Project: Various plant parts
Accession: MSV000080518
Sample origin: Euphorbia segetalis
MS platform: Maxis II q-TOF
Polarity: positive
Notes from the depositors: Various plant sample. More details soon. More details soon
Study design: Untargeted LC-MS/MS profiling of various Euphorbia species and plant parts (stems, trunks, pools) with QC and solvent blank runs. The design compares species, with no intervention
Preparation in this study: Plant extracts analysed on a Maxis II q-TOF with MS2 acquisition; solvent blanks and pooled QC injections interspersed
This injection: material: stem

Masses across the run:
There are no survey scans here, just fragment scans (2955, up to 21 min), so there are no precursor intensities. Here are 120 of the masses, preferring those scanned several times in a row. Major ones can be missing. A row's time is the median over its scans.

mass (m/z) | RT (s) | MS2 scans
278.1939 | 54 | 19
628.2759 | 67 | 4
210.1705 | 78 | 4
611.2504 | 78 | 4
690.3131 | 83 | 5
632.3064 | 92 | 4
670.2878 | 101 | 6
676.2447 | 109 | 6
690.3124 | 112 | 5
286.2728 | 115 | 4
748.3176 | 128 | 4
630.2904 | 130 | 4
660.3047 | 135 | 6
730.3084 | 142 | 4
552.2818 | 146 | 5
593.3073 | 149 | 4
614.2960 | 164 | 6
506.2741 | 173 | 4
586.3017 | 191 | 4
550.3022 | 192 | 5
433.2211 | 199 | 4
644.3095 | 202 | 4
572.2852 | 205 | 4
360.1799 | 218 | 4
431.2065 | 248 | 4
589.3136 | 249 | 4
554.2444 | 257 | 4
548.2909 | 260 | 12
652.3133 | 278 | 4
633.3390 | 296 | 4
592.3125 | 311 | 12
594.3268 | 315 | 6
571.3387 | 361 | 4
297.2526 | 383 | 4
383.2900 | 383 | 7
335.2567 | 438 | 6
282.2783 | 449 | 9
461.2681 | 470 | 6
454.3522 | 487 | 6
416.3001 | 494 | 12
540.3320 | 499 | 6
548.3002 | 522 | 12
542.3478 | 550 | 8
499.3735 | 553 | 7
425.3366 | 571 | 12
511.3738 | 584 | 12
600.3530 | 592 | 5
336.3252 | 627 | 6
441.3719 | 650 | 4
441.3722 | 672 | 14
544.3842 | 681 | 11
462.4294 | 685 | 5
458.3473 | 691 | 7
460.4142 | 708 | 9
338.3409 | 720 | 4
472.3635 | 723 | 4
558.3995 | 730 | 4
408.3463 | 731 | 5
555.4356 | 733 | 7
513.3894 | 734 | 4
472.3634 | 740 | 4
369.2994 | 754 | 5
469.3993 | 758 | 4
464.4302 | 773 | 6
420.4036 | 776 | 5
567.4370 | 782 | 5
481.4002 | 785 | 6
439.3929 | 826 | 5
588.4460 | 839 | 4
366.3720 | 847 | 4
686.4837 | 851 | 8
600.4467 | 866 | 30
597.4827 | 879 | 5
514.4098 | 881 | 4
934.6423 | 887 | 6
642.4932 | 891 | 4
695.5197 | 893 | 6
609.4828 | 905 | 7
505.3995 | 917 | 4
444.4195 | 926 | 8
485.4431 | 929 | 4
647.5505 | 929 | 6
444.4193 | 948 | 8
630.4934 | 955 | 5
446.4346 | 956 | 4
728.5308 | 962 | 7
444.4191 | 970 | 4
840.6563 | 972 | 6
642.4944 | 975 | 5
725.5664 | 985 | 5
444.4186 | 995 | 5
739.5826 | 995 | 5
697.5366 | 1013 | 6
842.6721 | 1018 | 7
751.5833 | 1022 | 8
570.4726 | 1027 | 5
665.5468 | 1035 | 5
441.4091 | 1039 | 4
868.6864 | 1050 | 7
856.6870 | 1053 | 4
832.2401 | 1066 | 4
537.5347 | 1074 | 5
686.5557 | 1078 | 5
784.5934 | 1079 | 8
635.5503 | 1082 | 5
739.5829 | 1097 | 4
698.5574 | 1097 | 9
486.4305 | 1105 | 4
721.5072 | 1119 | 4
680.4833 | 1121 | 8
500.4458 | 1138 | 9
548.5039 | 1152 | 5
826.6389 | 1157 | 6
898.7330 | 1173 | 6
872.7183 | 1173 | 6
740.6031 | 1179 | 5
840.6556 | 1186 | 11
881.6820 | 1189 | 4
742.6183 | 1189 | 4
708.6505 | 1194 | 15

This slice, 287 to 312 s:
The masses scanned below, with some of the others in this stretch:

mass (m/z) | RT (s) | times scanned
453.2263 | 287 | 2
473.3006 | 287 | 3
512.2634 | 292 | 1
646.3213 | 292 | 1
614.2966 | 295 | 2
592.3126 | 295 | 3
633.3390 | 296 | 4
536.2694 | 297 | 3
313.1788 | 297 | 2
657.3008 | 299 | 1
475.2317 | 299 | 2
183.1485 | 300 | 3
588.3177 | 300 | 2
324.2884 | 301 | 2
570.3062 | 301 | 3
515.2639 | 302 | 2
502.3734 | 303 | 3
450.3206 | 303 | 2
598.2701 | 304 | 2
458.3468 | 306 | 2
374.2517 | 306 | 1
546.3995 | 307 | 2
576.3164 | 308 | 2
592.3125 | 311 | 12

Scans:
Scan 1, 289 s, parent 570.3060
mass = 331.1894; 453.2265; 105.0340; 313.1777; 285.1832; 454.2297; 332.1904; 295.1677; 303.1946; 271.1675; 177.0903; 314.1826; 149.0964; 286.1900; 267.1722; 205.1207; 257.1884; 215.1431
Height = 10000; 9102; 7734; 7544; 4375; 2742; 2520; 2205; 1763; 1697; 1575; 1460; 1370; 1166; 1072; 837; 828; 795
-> Likely formula C32H40O8 ([M+NH4]+, ion C32H44NO8+). Estimated probability 0.95.
Fragment ions: 105.0340: C7H5O+; 149.0964: C10H13O+; 177.0903: C11H13O2+; 205.1207: C13H17O2+; 215.1431: C15H19O+; 257.1884: C18H25O+; 267.1722: C19H23O+; 271.1675: C18H23O2+; 285.1832: C19H25O2+; 295.1677: C20H23O2+; 303.1946: C19H27O3+; 313.1777: C20H25O3+; 331.1894: C20H27O4+; 453.2265: C27H33O6+

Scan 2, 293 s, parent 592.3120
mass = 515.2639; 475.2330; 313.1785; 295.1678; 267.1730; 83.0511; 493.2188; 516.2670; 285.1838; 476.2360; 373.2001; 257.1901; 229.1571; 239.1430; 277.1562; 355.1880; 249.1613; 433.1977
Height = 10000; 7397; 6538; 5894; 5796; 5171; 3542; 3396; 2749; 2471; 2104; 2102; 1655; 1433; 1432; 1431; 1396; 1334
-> Likely formula C31H42O10 ([M+NH4]+, ion C31H46NO10+). Estimated probability 0.98.
Fragment ions: 229.1571: C16H21O+; 239.1430: C17H19O+; 249.1613: C19H21+; 257.1901: C18H25O+; 267.1730: C19H23O+; 277.1562: C20H21O+; 285.1838: C19H25O2+; 295.1678: C20H23O2+; 313.1785: C20H25O3+; 355.1880: C22H27O4+; 373.2001: C22H29O5+; 475.2330: C26H35O8+; 493.2188: C29H33O7+; 515.2639: C29H39O8+ (loss of C2H7NO2)

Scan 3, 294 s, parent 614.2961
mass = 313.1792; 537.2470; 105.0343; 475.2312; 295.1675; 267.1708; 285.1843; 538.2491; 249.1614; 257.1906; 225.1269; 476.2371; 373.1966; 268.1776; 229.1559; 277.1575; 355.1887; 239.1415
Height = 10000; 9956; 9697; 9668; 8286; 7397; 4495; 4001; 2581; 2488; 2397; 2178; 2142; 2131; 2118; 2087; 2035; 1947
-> Ion formula C31H45NNaO10+; adduct and structure open. Another ion of the same compound would help confirm this. Estimated probability 0.96.
Fragment ions: 105.0343: C7H5O+; 257.1906: C18H25O+; 268.1776: C11H26NO6+

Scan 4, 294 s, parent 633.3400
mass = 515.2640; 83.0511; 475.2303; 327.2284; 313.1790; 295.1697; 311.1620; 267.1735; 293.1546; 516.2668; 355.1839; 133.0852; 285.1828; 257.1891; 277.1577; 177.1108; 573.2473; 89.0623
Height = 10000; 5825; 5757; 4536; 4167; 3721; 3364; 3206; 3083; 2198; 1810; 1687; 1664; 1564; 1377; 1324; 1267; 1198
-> Ion formula C33H49N2O10+; adduct and structure open. Another ion of the same compound would help confirm this. Estimated probability 0.95.
Fragment ions: 133.0852: C6H13O3+; 177.1108: C8H17O4+; 257.1891: C18H25O+; 267.1735: C19H23O+; 277.1577: C20H21O+; 293.1546: C20H21O2+; 295.1697: C20H23O2+; 355.1839: C17H27N2O6+

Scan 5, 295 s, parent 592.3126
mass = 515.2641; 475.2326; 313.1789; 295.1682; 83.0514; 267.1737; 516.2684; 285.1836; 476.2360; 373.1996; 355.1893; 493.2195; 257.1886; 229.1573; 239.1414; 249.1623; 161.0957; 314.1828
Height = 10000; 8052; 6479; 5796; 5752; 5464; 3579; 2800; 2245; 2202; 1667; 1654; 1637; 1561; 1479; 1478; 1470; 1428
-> Likely formula C31H42O10 ([M+NH4]+, ion C31H46NO10+). Estimated probability 0.99.
Fragment ions: 161.0957: C11H13O+; 229.1573: C16H21O+; 239.1414: C17H19O+; 249.1623: C19H21+; 257.1886: C18H25O+; 267.1737: C19H23O+; 285.1836: C19H25O2+; 295.1682: C20H23O2+; 313.1789: C20H25O3+; 355.1893: C22H27O4+; 373.1996: C22H29O5+; 475.2326: C26H35O8+; 493.2195: C29H33O7+; 515.2641: C29H39O8+ (loss of C2H7NO2)

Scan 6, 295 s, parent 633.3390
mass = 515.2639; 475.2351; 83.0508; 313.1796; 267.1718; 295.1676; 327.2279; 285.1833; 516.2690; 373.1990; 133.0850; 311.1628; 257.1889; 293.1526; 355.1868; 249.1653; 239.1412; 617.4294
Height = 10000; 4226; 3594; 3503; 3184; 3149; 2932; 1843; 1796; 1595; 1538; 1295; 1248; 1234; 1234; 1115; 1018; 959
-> Ion formula C33H49N2O10+; adduct and structure open. Another ion of the same compound would help confirm this. Estimated probability 0.95.
Fragment ions: 83.0508: C5H7O+; 133.0850: C6H13O3+; 249.1653: C19H21+; 257.1889: C18H25O+; 293.1526: C20H21O2+; 313.1796: C20H25O3+; 475.2351: C26H35O8+

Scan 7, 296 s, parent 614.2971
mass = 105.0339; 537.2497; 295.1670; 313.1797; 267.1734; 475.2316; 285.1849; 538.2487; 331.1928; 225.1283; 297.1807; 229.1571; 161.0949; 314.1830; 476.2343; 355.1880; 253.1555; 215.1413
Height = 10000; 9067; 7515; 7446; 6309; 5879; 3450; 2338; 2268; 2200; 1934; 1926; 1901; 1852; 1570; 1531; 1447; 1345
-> Ion formula C33H44NO10+; adduct and structure open. Estimated probability 1.00. Likely class: Prenol lipids.
Fragment ions: 105.0339: C7H5O+; 161.0949: C11H13O+; 215.1413: C15H19O+; 225.1283: C16H17O+; 229.1571: C16H21O+; 253.1555: C18H21O+; 267.1734: C19H23O+; 285.1849: C19H25O2+; 295.1670: C20H23O2+; 313.1797: C20H25O3+; 355.1880: C22H27O4+; 475.2316: C26H35O8+; 537.2497: C31H37O8+ (loss of C2H7NO2); 538.2487: C30H36NO8+ (loss of C3H8O2)

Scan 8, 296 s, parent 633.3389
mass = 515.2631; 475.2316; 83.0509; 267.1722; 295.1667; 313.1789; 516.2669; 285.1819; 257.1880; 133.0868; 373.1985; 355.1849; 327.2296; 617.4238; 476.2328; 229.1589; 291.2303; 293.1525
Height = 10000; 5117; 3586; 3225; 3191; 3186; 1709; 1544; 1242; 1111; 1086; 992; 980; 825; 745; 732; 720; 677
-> Ion formula C33H49N2O10+; adduct and structure open. Another ion of the same compound would help confirm this. Estimated probability 0.96.
Fragment ions: 83.0509: C5H7O+; 133.0868: C6H13O3+; 229.1589: C16H21O+; 355.1849: C17H27N2O6+

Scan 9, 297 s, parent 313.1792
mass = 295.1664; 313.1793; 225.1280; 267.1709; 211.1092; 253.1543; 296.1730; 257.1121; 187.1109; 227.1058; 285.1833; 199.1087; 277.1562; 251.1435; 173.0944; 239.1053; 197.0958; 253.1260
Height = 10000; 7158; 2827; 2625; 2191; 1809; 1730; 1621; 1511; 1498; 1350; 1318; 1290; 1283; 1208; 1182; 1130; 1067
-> Ion formula C20H25O3+; adduct and structure open. May be an in-source fragment. Estimated probability 0.98.
Fragment ions: 173.0944: C12H13O+; 187.1109: C13H15O+; 197.0958: C14H13O+; 211.1092: C15H15O+; 225.1280: C16H17O+ (loss of C4H8O2); 227.1058: C15H15O2+ (loss of C5H10O); 239.1053: C16H15O2+ (loss of C4H10O); 251.1435: C18H19O+ (loss of C2H6O2); 267.1709: C19H23O+ (loss of CH2O2); 277.1562: C20H21O+ (loss of 2 H2O); 285.1833: C19H25O2+ (loss of CO); 295.1664: C20H23O2+ (loss of H2O); 313.1793: C20H25O3+ (precursor)

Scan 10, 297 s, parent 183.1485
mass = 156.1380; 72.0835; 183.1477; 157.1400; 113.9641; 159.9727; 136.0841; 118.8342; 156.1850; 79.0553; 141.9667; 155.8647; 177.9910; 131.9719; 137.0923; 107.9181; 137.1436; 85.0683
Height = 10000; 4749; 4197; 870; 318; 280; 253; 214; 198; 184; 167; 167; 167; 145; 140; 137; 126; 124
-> Likely formula C10H18N2O ([M+H]+, ion C10H19N2O+). This scan alone may not settle the call. Estimated probability 0.92.
Fragment ions: 156.1380: C9H18NO+ (loss of HCN); 183.1477: C10H19N2O+ (precursor)

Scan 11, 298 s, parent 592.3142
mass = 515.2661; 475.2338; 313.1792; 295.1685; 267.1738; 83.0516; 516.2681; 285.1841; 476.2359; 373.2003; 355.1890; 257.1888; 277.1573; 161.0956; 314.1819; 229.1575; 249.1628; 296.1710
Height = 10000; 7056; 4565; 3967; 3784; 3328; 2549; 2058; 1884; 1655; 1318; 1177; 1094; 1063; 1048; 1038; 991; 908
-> Likely formula C31H42O10 ([M+NH4]+, ion C31H46NO10+). Estimated probability 0.99.
Fragment ions: 161.0956: C11H13O+; 229.1575: C16H21O+; 249.1628: C19H21+; 257.1888: C18H25O+; 267.1738: C19H23O+; 277.1573: C20H21O+; 285.1841: C19H25O2+; 295.1685: C20H23O2+; 313.1792: C20H25O3+; 355.1890: C22H27O4+; 373.2003: C22H29O5+; 475.2338: C26H35O8+; 515.2661: C29H39O8+ (loss of C2H7NO2)

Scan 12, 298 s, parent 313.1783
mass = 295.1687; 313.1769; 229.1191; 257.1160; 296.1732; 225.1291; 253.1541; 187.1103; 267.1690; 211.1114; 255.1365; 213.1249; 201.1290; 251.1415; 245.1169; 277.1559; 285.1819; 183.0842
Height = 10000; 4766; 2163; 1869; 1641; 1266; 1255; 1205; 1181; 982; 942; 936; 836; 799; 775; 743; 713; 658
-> Ion formula C20H25O3+; adduct and structure open. May be an in-source fragment. Estimated probability 0.95.
Fragment ions: 187.1103: C13H15O+; 201.1290: C14H17O+; 211.1114: C15H15O+; 213.1249: C15H17O+; 225.1291: C16H17O+ (loss of C4H8O2); 245.1169: C15H17O3+ (loss of C5H8); 251.1415: C18H19O+ (loss of C2H6O2); 255.1365: C17H19O2+ (loss of C3H6O); 257.1160: C16H17O3+ (loss of C4H8); 277.1559: C20H21O+ (loss of 2 H2O); 285.1819: C19H25O2+ (loss of CO); 295.1687: C20H23O2+ (loss of H2O); 313.1769: C20H25O3+ (precursor)

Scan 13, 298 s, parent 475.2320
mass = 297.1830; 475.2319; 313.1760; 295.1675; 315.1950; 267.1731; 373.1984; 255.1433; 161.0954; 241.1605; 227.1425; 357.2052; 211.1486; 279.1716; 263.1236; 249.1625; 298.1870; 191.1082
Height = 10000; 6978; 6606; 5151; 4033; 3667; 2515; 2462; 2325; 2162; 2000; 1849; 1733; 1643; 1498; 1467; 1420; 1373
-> Ion formula probably C26H35O8+. Estimated probability 0.60.
Fragment ions: 161.0954: C11H13O+; 191.1082: C12H15O2+; 211.1486: C16H19+; 227.1425: C16H19O+; 241.1605: C17H21O+; 249.1625: C19H21+; 255.1433: C10H23O7+; 267.1731: C19H23O+; 279.1716: C20H23O+; 295.1675: C20H23O2+; 297.1830: C20H25O2+; 313.1760: C20H25O3+; 315.1950: C20H27O3+; 357.2052: C22H29O4+; 373.1984: C22H29O5+; 475.2319: C26H35O8+ (precursor)

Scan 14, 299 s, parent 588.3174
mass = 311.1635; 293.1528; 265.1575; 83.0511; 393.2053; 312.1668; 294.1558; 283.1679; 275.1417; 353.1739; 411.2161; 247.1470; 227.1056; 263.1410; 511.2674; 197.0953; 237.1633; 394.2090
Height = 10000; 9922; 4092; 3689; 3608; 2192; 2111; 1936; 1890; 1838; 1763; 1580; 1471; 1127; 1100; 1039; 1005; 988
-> Ion formula C32H46NO9+; adduct and structure open. Another ion of the same compound would help confirm this. Estimated probability 0.92.
Fragment ions: 197.0953: C14H13O+; 227.1056: C15H15O2+; 237.1633: C18H21+; 247.1470: C19H19+; 263.1410: C19H19O+; 265.1575: C19H21O+; 275.1417: C20H19O+; 283.1679: C19H23O2+; 293.1528: C20H21O2+; 311.1635: C20H23O3+; 353.1739: C22H25O4+; 393.2053: C25H29O4+; 411.2161: C25H31O5+; 511.2674: C30H39O7+ (loss of C2H7NO2)

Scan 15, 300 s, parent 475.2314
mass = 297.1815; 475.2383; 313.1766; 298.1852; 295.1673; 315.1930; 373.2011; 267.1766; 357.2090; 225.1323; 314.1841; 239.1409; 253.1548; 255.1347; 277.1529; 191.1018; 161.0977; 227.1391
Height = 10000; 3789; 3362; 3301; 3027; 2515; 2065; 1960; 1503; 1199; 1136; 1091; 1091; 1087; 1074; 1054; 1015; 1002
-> Ion formula probably C26H35O8+. Estimated probability 0.82.
Fragment ions: 161.0977: C11H13O+; 225.1323: C9H21O6+; 239.1409: C17H19O+; 255.1347: C17H19O2+; 295.1673: C20H23O2+; 297.1815: C20H25O2+; 313.1766: C20H25O3+; 315.1930: C20H27O3+; 357.2090: C22H29O4+; 373.2011: C22H29O5+

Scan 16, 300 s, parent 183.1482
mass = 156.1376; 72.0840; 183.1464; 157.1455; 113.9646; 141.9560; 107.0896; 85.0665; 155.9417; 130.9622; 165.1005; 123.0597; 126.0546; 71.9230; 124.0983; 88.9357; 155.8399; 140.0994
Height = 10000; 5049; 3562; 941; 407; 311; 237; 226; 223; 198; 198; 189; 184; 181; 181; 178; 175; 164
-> Likely formula C10H18N2O ([M+H]+, ion C10H19N2O+). This scan alone may not settle the call. Estimated probability 0.92.
Fragment ions: 156.1376: C9H18NO+ (loss of HCN)
Candidates, with the chance of each: 0.07 N-(1-cyano-2-methylpropyl)-3-methylbutanamide, CC(C)CC(=O)NC(C#N)C(C)C as [M+H]+; 0.04 Valrocemide, CCCC(CCC)C(=O)NCC(N)=O as [M+H-H2O]+; 0.03 N-(1-cyano-2-methylpropyl)-2,2-dimethylpropanamide, CC(C)C(C#N)NC(=O)C(C)(C)C as [M+H]+; 0.86 something else

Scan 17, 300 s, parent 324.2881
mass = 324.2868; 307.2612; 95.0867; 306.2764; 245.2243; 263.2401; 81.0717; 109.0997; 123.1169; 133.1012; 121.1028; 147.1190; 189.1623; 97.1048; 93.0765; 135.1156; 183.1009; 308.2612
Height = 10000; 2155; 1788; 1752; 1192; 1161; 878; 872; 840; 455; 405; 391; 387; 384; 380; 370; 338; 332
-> Likely formula C20H37NO2 ([M+H]+, ion C20H38NO2+). Estimated probability 0.90.
Fragment ions: 95.0867: C7H11+; 109.0997: C8H13+; 121.1028: C9H13+; 123.1169: C9H15+; 133.1012: C10H13+; 135.1156: C10H15+; 245.2243: C18H29+; 306.2764: C20H36NO+ (loss of H2O); 307.2612: C20H35O2+ (loss of NH3); 308.2612: C19H34NO2+ (loss of CH4); 324.2868: C20H38NO2+ (precursor)

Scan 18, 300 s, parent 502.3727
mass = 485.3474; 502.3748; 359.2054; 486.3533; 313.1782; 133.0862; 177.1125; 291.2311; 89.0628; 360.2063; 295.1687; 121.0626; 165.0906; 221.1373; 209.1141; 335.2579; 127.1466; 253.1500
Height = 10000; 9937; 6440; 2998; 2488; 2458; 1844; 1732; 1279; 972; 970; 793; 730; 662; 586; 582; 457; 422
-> Likely formula C27H48O7 ([M+NH4]+, ion C27H52NO7+). Estimated probability 0.82.
Fragment ions: 127.1466: C9H19+; 165.0906: C10H13O2+; 359.2054: C18H31O7+; 485.3474: C27H49O7+ (loss of NH3); 502.3748: C27H52NO7+ (precursor)
Candidates for C27H48O7 [M+NH4]+, with the chance of each: 0.50 CCCCCCC(C)(C)c1ccc(OCCOCCOCCOCCOCCOCCO)cc1; 0.50 something else

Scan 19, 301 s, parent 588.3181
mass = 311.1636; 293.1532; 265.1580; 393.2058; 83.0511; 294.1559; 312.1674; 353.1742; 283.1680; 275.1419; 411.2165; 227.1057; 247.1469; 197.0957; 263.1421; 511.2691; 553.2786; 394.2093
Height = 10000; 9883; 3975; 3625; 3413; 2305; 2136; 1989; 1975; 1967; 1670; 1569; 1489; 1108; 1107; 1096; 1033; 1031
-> Ion formula probably C32H46NO9+. Another ion of the same compound would help confirm this. Estimated probability 0.89.
Fragment ions: 197.0957: C14H13O+; 227.1057: C15H15O2+; 247.1469: C19H19+; 263.1421: C19H19O+; 265.1580: C19H21O+; 275.1419: C20H19O+; 283.1680: C19H23O2+; 293.1532: C20H21O2+; 311.1636: C20H23O3+; 353.1742: C22H25O4+; 393.2058: C25H29O4+; 411.2165: C25H31O5+; 511.2691: C30H39O7+ (loss of C2H7NO2); 553.2786: C32H41O8+ (loss of H2O + NH3)

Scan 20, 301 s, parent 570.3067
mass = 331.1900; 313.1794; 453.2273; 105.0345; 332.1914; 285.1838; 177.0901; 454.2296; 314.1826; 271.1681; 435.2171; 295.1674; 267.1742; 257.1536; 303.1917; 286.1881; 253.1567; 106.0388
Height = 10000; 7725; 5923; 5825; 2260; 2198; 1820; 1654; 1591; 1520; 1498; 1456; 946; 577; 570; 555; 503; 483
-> Likely formula C32H40O8 ([M+NH4]+, ion C32H44NO8+). Estimated probability 0.97.
Fragment ions: 105.0345: C7H5O+; 177.0901: C11H13O2+; 253.1567: C18H21O+; 257.1536: C17H21O2+; 267.1742: C19H23O+; 271.1681: C18H23O2+; 285.1838: C19H25O2+; 295.1674: C20H23O2+; 303.1917: C19H27O3+; 313.1794: C20H25O3+; 331.1900: C20H27O4+; 435.2171: C27H31O5+; 453.2273: C27H33O6+

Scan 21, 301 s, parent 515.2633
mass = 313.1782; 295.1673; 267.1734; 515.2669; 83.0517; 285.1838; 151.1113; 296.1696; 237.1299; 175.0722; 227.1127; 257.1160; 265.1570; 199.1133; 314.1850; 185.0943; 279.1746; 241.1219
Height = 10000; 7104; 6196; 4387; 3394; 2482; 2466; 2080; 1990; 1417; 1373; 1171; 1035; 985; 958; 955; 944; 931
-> Ion formula C29H39O8+; adduct and structure open. Estimated probability 0.94.
Fragment ions: 151.1113: C10H15O+; 185.0943: C13H13O+; 199.1133: C14H15O+; 227.1127: C8H19O7+; 241.1219: C16H17O2+; 257.1160: C16H17O3+; 265.1570: C19H21O+; 267.1734: C19H23O+; 279.1746: C20H23O+; 285.1838: C19H25O2+; 295.1673: C20H23O2+; 313.1782: C20H25O3+; 515.2669: C29H39O8+ (precursor)

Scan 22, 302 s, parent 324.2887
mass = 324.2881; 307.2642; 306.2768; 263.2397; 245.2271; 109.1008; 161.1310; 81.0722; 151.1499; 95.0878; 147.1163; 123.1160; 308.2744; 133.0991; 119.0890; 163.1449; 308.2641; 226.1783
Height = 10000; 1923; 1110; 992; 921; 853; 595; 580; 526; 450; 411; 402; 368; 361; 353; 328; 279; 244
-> Likely formula C20H37NO2 ([M+H]+, ion C20H38NO2+). Estimated probability 0.90.
Fragment ions: 109.1008: C8H13+; 123.1160: C9H15+; 133.0991: C10H13+; 147.1163: C11H15+; 161.1310: C12H17+; 226.1783: C13H24NO2+ (loss of C7H14); 245.2271: C18H29+; 306.2768: C20H36NO+ (loss of H2O); 307.2642: C20H35O2+ (loss of NH3); 324.2881: C20H38NO2+ (precursor)

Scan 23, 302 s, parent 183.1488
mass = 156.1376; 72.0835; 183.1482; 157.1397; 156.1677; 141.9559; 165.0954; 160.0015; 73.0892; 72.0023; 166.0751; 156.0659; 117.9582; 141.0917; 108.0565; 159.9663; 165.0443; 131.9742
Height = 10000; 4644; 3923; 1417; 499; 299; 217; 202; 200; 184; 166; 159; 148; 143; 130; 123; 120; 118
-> Likely formula C10H18N2O ([M+H]+, ion C10H19N2O+). Estimated probability 0.98.
Fragment ions: 156.1376: C9H18NO+ (loss of HCN); 183.1482: C10H19N2O+ (precursor)
Candidates, with the chance of each: 0.08 N-(1-cyano-2-methylpropyl)-3-methylbutanamide, CC(C)CC(=O)NC(C#N)C(C)C as [M+H]+; 0.04 Valrocemide, CCCC(CCC)C(=O)NCC(N)=O as [M+H-H2O]+; 0.04 N-(1-cyano-2-methylpropyl)-2,2-dimethylpropanamide, CC(C)C(C#N)NC(=O)C(C)(C)C as [M+H]+; 0.84 something else

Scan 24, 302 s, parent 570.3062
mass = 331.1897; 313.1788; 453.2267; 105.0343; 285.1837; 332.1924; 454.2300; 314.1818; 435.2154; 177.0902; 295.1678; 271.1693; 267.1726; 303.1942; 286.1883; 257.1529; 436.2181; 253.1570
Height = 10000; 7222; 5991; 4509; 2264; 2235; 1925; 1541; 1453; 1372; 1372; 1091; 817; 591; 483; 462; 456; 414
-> Likely formula C32H40O8 ([M+NH4]+, ion C32H44NO8+). Estimated probability 0.96.
Fragment ions: 105.0343: C7H5O+; 177.0902: C11H13O2+; 253.1570: C18H21O+; 257.1529: C17H21O2+; 267.1726: C19H23O+; 271.1693: C18H23O2+; 285.1837: C19H25O2+; 295.1678: C20H23O2+; 303.1942: C19H27O3+; 313.1788: C20H25O3+; 331.1897: C20H27O4+; 435.2154: C27H31O5+; 453.2267: C27H33O6+

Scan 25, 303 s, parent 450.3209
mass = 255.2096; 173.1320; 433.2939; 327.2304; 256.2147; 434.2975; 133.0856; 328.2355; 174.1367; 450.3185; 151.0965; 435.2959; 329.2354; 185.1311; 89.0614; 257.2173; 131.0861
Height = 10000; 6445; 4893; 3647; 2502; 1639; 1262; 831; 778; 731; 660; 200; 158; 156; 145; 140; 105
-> [M+NH4]+ of C26H40O5; best candidate, uncertain: CC(C)c1ccc2c(c1)CCC1C(C)(C(=O)OCCOCCOCCO)CCCC21C. Estimated probability 0.64.
Fragment ions: 151.0965: C6H15O4+; 173.1320: C13H17+; 255.2096: C19H27+; 433.2939: C26H41O5+ (loss of NH3); 450.3185: C26H44NO5+ (precursor)
Candidates for C26H40O5 [M+NH4]+, with the chance of each: 0.64 CC(C)c1ccc2c(c1)CCC1C(C)(C(=O)OCCOCCOCCO)CCCC21C; 0.36 something else

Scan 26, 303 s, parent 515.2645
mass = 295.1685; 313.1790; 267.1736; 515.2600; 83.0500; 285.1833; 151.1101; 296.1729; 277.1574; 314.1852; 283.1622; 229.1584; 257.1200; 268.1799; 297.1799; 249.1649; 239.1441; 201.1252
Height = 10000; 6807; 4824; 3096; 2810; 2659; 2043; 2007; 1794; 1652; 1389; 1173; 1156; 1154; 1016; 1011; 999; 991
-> Ion formula C29H39O8+; adduct and structure open. Estimated probability 0.94.
Fragment ions: 83.0500: C5H7O+; 151.1101: C10H15O+; 201.1252: C14H17O+; 229.1584: C16H21O+; 239.1441: C17H19O+; 249.1649: C19H21+; 257.1200: C9H21O8+; 267.1736: C19H23O+; 277.1574: C20H21O+; 285.1833: C19H25O2+; 295.1685: C20H23O2+; 313.1790: C20H25O3+; 515.2600: C29H39O8+ (precursor)

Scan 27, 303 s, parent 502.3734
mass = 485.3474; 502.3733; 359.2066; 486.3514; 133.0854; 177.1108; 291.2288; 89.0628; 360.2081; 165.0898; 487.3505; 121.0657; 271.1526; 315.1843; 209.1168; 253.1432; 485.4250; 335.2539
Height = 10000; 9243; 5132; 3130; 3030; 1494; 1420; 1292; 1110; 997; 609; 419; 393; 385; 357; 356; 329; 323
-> Likely formula C27H48O7 ([M+NH4]+, ion C27H52NO7+). Estimated probability 0.87. Likely class: Benzene and substituted derivatives.
Fragment ions: 121.0657: C8H9O+; 165.0898: C10H13O2+; 359.2066: C18H31O7+; 485.3474: C27H49O7+ (loss of NH3); 502.3733: C27H52NO7+ (precursor)
Candidates for C27H48O7 [M+NH4]+, with the chance of each: 0.13 CCCCCCC(C)(C)c1ccc(OCCOCCOCCOCCOCCOCCO)cc1; 0.12 CCCCCCCCCc1ccc(OCCOCCOCCOCCOCCOCCO)cc1; 0.75 something else

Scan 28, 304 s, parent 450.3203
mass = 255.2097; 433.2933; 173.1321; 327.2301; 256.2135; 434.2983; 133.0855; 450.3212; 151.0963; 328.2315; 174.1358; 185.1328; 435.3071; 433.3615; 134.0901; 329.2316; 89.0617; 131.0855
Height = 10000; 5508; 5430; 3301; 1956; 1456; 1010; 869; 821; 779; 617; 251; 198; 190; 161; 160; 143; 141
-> Likely CC(C)c1ccc2c(c1)CCC1C(C)(C(=O)OCCOCCOCCO)CCCC21C (C26H40O5, [M+NH4]+). Estimated probability 0.70. Likely class: Prenol lipids.
Fragment ions: 151.0963: C6H15O4+; 173.1321: C13H17+; 255.2097: C19H27+; 433.2933: C26H41O5+ (loss of NH3); 450.3212: C26H44NO5+ (precursor)
Candidates for C26H40O5 [M+NH4]+, with the chance of each: 0.70 CC(C)c1ccc2c(c1)CCC1C(C)(C(=O)OCCOCCOCCO)CCCC21C; 0.30 something else

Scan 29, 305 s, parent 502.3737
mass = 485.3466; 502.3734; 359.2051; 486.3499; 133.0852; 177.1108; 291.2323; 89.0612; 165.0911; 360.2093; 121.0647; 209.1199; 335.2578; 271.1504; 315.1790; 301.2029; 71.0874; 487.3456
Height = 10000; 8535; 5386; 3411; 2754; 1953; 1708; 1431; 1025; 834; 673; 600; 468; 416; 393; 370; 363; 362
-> Likely formula C27H48O7 ([M+NH4]+, ion C27H52NO7+). Estimated probability 0.88. Likely class: Benzene and substituted derivatives.
Fragment ions: 121.0647: C8H9O+; 165.0911: C10H13O2+; 359.2051: C18H31O7+; 485.3466: C27H49O7+ (loss of NH3); 502.3734: C27H52NO7+ (precursor)
Candidates for C27H48O7 [M+NH4]+, with the chance of each: 0.13 CCCCCCC(C)(C)c1ccc(OCCOCCOCCOCCOCCOCCO)cc1; 0.12 CCCCCCCCCc1ccc(OCCOCCOCCOCCOCCOCCO)cc1; 0.75 something else

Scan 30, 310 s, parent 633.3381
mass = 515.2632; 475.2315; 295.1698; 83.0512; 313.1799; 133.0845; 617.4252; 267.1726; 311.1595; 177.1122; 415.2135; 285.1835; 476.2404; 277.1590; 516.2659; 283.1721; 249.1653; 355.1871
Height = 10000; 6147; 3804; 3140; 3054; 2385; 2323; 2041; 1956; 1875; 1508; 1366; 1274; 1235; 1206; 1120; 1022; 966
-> Ion formula C33H49N2O10+; adduct and structure open. Another ion of the same compound would help confirm this. Estimated probability 0.96.
Fragment ions: 133.0845: C6H13O3+; 177.1122: C8H17O4+; 249.1653: C19H21+; 277.1590: C20H21O+; 295.1698: C20H23O2+; 311.1595: C15H23N2O5+; 313.1799: C20H25O3+; 415.2135: C24H31O6+

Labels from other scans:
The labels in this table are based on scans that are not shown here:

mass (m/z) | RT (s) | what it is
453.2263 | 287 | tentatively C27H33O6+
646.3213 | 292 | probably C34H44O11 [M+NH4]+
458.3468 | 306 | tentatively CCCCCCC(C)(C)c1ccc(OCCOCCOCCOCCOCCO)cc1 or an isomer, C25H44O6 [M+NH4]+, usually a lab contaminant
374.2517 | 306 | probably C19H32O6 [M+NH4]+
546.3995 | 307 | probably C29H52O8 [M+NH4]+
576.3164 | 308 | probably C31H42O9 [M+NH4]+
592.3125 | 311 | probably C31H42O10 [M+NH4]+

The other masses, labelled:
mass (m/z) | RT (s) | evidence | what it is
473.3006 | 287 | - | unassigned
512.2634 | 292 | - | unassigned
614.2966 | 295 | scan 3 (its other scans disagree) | probably C31H45NNaO10+
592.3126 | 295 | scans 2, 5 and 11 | probably C31H42O10 [M+NH4]+
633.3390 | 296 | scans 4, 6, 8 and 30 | probably C33H49N2O10+
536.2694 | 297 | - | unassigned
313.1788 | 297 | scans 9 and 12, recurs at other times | C20H25O3+ (perhaps background, or a peak's tail)
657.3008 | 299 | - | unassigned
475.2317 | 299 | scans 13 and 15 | tentatively C26H35O8+
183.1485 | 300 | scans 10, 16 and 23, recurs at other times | probably C10H18N2O [M+H]+ (perhaps background, or a peak's tail)
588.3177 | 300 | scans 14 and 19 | probably C32H46NO9+
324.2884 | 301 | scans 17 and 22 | probably C20H37NO2 [M+H]+
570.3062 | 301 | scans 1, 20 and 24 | probably C32H40O8 [M+NH4]+
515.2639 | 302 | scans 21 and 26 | C29H39O8+
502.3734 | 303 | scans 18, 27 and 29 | probably C27H48O7 [M+NH4]+
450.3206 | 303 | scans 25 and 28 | likely CC(C)c1ccc2c(c1)CCC1C(C)(C(=O)OCCOCCOCCO)CCCC21C, C26H40O5 [M+NH4]+, usually a lab contaminant
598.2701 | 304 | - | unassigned